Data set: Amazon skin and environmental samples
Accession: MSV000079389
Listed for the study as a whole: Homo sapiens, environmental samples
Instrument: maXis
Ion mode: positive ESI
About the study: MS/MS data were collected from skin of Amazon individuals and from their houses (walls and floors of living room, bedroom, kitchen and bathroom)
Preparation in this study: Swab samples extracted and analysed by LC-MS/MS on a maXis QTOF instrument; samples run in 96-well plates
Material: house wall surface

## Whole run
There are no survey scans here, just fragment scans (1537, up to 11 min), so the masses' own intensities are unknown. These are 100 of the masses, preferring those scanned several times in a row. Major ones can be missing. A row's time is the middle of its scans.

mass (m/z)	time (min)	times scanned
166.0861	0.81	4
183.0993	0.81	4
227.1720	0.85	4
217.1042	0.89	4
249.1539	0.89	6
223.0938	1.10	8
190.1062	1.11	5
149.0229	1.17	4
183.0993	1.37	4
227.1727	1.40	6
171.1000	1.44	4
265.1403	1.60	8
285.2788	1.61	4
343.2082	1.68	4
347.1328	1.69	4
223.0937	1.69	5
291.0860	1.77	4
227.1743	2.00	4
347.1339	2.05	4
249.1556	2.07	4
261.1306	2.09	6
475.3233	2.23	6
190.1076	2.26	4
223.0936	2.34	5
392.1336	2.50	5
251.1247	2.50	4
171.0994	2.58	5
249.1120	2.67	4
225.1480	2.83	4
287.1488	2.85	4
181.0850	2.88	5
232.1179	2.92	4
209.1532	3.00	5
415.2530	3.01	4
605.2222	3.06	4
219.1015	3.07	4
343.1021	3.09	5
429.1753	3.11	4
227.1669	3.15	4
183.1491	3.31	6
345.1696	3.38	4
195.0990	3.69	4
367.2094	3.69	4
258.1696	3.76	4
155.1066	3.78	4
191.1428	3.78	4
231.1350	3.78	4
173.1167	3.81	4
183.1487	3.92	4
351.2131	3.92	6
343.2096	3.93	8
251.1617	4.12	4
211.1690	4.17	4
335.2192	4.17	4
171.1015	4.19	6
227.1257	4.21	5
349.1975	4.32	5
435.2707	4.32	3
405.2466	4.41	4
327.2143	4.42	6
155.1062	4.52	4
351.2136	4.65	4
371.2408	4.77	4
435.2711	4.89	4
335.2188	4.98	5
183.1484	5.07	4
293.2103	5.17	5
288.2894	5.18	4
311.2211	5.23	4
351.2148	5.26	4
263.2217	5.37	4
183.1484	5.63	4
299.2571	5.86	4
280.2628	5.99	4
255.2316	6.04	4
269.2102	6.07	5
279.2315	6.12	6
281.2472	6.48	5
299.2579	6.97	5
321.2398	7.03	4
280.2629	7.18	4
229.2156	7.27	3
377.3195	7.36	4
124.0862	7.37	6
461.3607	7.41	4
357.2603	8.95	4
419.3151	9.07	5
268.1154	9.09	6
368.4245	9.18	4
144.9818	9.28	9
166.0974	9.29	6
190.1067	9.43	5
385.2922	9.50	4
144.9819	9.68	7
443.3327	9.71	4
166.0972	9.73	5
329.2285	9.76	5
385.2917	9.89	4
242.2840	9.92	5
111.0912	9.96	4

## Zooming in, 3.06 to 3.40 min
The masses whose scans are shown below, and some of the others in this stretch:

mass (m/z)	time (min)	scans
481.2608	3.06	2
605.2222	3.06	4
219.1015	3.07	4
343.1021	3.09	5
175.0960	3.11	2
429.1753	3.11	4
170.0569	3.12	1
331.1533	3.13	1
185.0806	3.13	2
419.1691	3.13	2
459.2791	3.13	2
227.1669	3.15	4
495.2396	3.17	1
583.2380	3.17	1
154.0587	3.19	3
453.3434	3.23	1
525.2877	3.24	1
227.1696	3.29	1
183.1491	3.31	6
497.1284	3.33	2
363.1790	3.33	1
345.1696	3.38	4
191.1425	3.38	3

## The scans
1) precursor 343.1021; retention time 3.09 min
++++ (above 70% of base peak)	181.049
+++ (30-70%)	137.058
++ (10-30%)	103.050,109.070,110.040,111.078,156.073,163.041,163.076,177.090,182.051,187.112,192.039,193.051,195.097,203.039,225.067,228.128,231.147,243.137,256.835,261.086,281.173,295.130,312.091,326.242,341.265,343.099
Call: Tentative composition C15H19O9+. A better scan would help confirm this. Much of the strong signal is not assigned to this ion.

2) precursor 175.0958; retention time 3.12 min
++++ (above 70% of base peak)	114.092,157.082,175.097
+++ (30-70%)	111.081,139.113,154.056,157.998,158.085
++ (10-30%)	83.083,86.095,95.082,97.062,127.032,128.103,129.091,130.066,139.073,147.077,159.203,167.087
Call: Mass differences fit CH2O2 to 129.091. Small ions: 111.081 C7H11O+.

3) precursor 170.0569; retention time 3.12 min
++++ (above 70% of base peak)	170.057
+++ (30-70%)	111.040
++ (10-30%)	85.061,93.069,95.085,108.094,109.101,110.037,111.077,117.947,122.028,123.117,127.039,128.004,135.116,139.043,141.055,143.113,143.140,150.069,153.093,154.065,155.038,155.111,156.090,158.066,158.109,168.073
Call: No confident match or formula.

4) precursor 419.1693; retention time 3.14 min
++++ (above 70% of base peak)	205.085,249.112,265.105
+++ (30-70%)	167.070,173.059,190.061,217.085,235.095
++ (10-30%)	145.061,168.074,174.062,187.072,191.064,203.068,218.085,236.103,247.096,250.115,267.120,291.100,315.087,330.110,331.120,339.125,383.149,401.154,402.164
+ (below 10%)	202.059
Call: C22H27O8+; most likely C22H26O8 as [M+H]+. No structure assigned. A better scan would help confirm this. (p = 0.72).
Assigned peaks:
- 167.070 C9H11O3+
- 173.059 C11H9O2+
- 205.085 C12H13O3+
- 217.085 C13H13O3+
- 247.096 C14H15O4+ (C8H12O4 lost)
- 249.112 C14H17O4+ (C8H10O4 lost)
- 291.100 C19H15O3+
- 315.087 C17H15O6+ (C5H12O2 lost)
- 330.110 C18H18O6+•
- 339.125 C20H19O5+
- 383.149 C22H23O6+ (2 H2O lost)
Candidates for C22H26O8 [M+H]+, with the chance of each:
- syringaresinol, COc1cc(C2OCC3C(c4cc(OC)c(O)c(OC)c4)OCC23)cc(OC)c1O, p=9%
- COc1cc2c(c(OC)c1O)OCC1Cc3cc(OC)c(O)c(OC)c3C2C1CO, p=3%
- COc1cc(C2c3c(cc(C=O)c(O)c3OC)CC(CO)C2CO)cc(OC)c1O, p=3%
- something else, p=85%

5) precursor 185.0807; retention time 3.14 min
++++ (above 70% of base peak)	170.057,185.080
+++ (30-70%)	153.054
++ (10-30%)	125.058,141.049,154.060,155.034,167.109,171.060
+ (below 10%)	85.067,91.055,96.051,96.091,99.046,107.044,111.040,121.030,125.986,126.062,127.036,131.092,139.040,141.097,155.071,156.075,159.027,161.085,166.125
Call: C9H13O4+; most likely C9H12O4 as [M+H]+. No structure assigned. (p = 0.84).
Assigned peaks:
- 91.055 C7H7+ (C2H6O4 lost)
- 153.054 C8H9O3+ (CH4O lost)
- 155.034 C7H7O4+ (C2H6 lost)
- 155.071 C8H11O3+ (CH2O lost)
- 170.057 C8H10O4+•
- 185.080 C9H13O4+ (precursor)
Candidates for C9H12O4 [M+H]+, with the chance of each:
- ubiquinol-0, COc1c(O)cc(C)c(O)c1OC, p=6%
- 2,4,5-trimethoxyphenol, COc1cc(OC)c(OC)cc1O, p=4%
- 3,4,5-Trimethoxyphenol, COc1cc(O)cc(OC)c1OC, p=3%
- something else, p=87%

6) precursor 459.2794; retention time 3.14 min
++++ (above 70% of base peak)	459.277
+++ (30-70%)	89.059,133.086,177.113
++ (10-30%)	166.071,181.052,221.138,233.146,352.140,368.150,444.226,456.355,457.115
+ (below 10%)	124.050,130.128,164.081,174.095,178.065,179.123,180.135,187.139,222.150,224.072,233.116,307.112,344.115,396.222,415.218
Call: Likely decaethylene glycol, OCCOCCOCCOCCOCCOCCOCCOCCOCCOCCO (C20H42O11, [M+H]+).

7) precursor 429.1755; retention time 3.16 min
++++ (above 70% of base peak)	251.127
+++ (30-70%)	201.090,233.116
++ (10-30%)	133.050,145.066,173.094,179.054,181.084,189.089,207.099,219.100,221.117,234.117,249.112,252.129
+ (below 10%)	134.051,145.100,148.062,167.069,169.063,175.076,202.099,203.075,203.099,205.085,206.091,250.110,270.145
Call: Tentative composition C20H29O10+. (p = 0.54).
Assigned peaks:
- 133.050 C5H9O4+
- 175.076 C11H11O2+
- 179.054 C6H11O6+
- 201.090 C13H13O2+
- 205.085 C12H13O3+
- 221.117 C13H17O3+
- 233.116 C14H17O3+ (C6H12O7 lost)
- 249.112 C14H17O4+ (C6H12O6 lost)
- 251.127 C14H19O4+ (C6H10O6 lost)

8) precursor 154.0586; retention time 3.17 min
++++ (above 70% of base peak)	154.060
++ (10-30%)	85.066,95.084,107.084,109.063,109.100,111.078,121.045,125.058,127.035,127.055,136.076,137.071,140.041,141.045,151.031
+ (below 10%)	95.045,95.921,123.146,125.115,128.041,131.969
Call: No annotation.

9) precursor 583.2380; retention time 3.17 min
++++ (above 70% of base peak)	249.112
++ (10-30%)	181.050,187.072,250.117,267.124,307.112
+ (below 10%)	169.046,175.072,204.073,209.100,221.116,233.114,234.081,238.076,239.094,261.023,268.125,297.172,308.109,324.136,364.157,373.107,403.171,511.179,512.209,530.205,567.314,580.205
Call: C28H39O13+; most likely C28H38O13 as [M+H]+. No structure assigned. (p = 1.00).
Assigned peaks:
- 181.050 C9H9O4+
- 221.116 C13H17O3+
- 249.112 C14H17O4+
- 261.023 C9H9O9+
- 267.124 C14H19O5+
- 307.112 C23H15O+
- 511.179 C24H31O12+ (C4H8O lost)

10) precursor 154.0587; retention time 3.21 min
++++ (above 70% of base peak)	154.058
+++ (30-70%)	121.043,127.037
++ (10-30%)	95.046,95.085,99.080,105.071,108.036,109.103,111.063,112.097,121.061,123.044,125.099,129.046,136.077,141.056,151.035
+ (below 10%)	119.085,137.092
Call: Unknown.

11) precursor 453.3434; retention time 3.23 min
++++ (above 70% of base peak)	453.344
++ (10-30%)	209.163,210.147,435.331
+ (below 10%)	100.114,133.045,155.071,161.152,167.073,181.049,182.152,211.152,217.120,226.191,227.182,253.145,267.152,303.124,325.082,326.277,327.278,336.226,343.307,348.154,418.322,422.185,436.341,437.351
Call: Mass differences fit H2O to 435.331. Small ions: 155.071 C8H11O3+.

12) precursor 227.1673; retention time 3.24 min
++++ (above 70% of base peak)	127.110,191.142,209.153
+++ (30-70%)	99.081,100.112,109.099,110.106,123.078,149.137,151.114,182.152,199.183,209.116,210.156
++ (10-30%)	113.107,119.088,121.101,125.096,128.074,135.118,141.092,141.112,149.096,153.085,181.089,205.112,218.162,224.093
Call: No annotation.

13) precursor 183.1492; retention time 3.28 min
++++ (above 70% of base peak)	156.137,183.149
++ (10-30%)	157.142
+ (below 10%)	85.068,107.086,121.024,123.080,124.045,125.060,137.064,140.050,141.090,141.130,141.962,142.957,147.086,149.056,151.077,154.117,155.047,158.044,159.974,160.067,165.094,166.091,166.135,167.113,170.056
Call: Tentative composition C10H19N2O+. (p = 0.57).
Assigned peaks:
- 123.080 C8H11O+ (C2H8N2 lost)
- 156.137 C9H18NO+ (HCN lost)
- 183.149 C10H19N2O+ (precursor)

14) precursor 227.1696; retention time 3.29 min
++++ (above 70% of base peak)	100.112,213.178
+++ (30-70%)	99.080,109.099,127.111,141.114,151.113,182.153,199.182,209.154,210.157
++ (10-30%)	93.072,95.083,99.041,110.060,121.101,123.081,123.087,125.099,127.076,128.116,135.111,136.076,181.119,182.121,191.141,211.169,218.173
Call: No confident match or formula.

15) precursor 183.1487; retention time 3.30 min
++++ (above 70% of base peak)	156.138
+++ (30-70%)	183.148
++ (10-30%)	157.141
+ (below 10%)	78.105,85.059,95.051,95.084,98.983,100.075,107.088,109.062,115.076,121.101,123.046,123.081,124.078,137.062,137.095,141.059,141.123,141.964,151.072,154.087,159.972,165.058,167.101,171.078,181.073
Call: C10H19N2O+; most likely C10H18N2O as [M+H]+. No structure assigned. A better scan would help confirm this. (p = 0.93).
Assigned peaks:
- 123.081 C8H11O+ (C2H8N2 lost)
- 156.138 C9H18NO+ (HCN lost)
- 183.148 C10H19N2O+ (precursor)

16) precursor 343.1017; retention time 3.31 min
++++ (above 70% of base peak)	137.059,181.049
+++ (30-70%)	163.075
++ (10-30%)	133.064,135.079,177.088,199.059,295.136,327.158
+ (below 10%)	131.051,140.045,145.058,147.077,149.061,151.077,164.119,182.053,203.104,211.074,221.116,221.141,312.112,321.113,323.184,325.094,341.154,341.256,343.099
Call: Tentative composition C15H19O9+. A better scan would help confirm this. (p = 0.84).
Assigned peaks:
- 133.064 C9H9O+
- 137.059 C8H9O2+
- 163.075 C10H11O2+ (C5H8O7 lost)
- 181.049 C9H9O4+ (C6H10O5 lost)
- 221.116 C13H17O3+ (C2H2O6 lost)
- 343.099 C15H19O9+ (precursor)

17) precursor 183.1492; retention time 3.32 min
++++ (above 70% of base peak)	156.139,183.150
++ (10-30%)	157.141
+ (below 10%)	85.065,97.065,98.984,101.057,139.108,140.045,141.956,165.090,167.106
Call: C10H19N2O+; most likely C10H18N2O as [M+H]+. No structure assigned. A better scan would help confirm this. (p = 0.83).
Assigned peaks:
- 85.065 C5H9O+ (C5H10N2 lost)
- 156.139 C9H18NO+ (HCN lost)
- 183.150 C10H19N2O+ (precursor)

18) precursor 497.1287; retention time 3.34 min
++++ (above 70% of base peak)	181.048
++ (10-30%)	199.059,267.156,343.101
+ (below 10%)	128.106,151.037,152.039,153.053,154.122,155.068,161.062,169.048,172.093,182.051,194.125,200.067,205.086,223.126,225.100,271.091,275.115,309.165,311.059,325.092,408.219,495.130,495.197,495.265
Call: Tentative composition C22H25O13+. A better scan would help confirm this.

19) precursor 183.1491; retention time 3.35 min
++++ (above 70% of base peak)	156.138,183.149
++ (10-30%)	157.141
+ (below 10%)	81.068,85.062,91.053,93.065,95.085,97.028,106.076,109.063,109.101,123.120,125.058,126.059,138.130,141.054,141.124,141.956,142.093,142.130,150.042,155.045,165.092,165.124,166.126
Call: C10H19N2O+; most likely C10H18N2O as [M+H]+. No structure assigned. A better scan would help confirm this. (p = 0.83).
Assigned peaks:
- 156.138 C9H18NO+ (HCN lost)
- 183.149 C10H19N2O+ (precursor)

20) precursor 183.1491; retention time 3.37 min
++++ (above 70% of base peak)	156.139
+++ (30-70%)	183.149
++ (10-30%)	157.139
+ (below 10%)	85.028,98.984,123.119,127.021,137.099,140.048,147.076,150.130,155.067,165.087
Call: The ion is C10H19N2O+. A better scan would help confirm this. (p = 0.95).
Assigned peaks:
- 156.139 C9H18NO+ (HCN lost)
- 183.149 C10H19N2O+ (precursor)

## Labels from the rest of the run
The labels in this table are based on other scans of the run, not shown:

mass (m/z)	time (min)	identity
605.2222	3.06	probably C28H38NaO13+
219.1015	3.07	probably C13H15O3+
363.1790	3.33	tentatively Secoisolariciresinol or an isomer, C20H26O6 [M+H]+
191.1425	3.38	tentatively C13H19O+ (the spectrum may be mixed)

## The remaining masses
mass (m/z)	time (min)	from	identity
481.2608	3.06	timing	probably [M+Na]+ of the molecule that gives 459.2791 (likely decaethylene glycol), usually a lab contaminant
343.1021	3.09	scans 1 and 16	tentatively C15H19O9+ (the spectrum may be mixed)
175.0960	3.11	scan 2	unknown
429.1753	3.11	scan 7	tentatively C20H29O10+
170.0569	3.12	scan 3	unknown
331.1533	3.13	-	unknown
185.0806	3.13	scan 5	probably C9H12O4 [M+H]+
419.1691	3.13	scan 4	probably C22H26O8 [M+H]+
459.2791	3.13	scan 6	likely decaethylene glycol, C20H42O11 [M+H]+, usually a lab contaminant
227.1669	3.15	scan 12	unknown
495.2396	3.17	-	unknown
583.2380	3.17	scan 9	probably C28H38O13 [M+H]+
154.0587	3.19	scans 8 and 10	unknown
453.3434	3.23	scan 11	unknown
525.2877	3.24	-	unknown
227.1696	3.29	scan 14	unknown
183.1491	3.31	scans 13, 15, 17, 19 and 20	probably C10H18N2O [M+H]+
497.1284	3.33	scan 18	tentatively C22H25O13+
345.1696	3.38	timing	probably [M+H-H2O]+ of the molecule that gives 363.1790 (tentatively Secoisolariciresinol or an isomer)

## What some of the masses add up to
- At 3.13 min, 2 masses probably come from one molecule, likely decaethylene glycol (C20H42O11), usually a lab contaminant: 459.2791 [M+H]+ and 481.2608 [M+Na]+.
- At 3.33 min, 2 masses probably come from one molecule, tentatively Secoisolariciresinol or an isomer (C20H26O6): 363.1790 [M+H]+ and 345.1696 [M+H-H2O]+.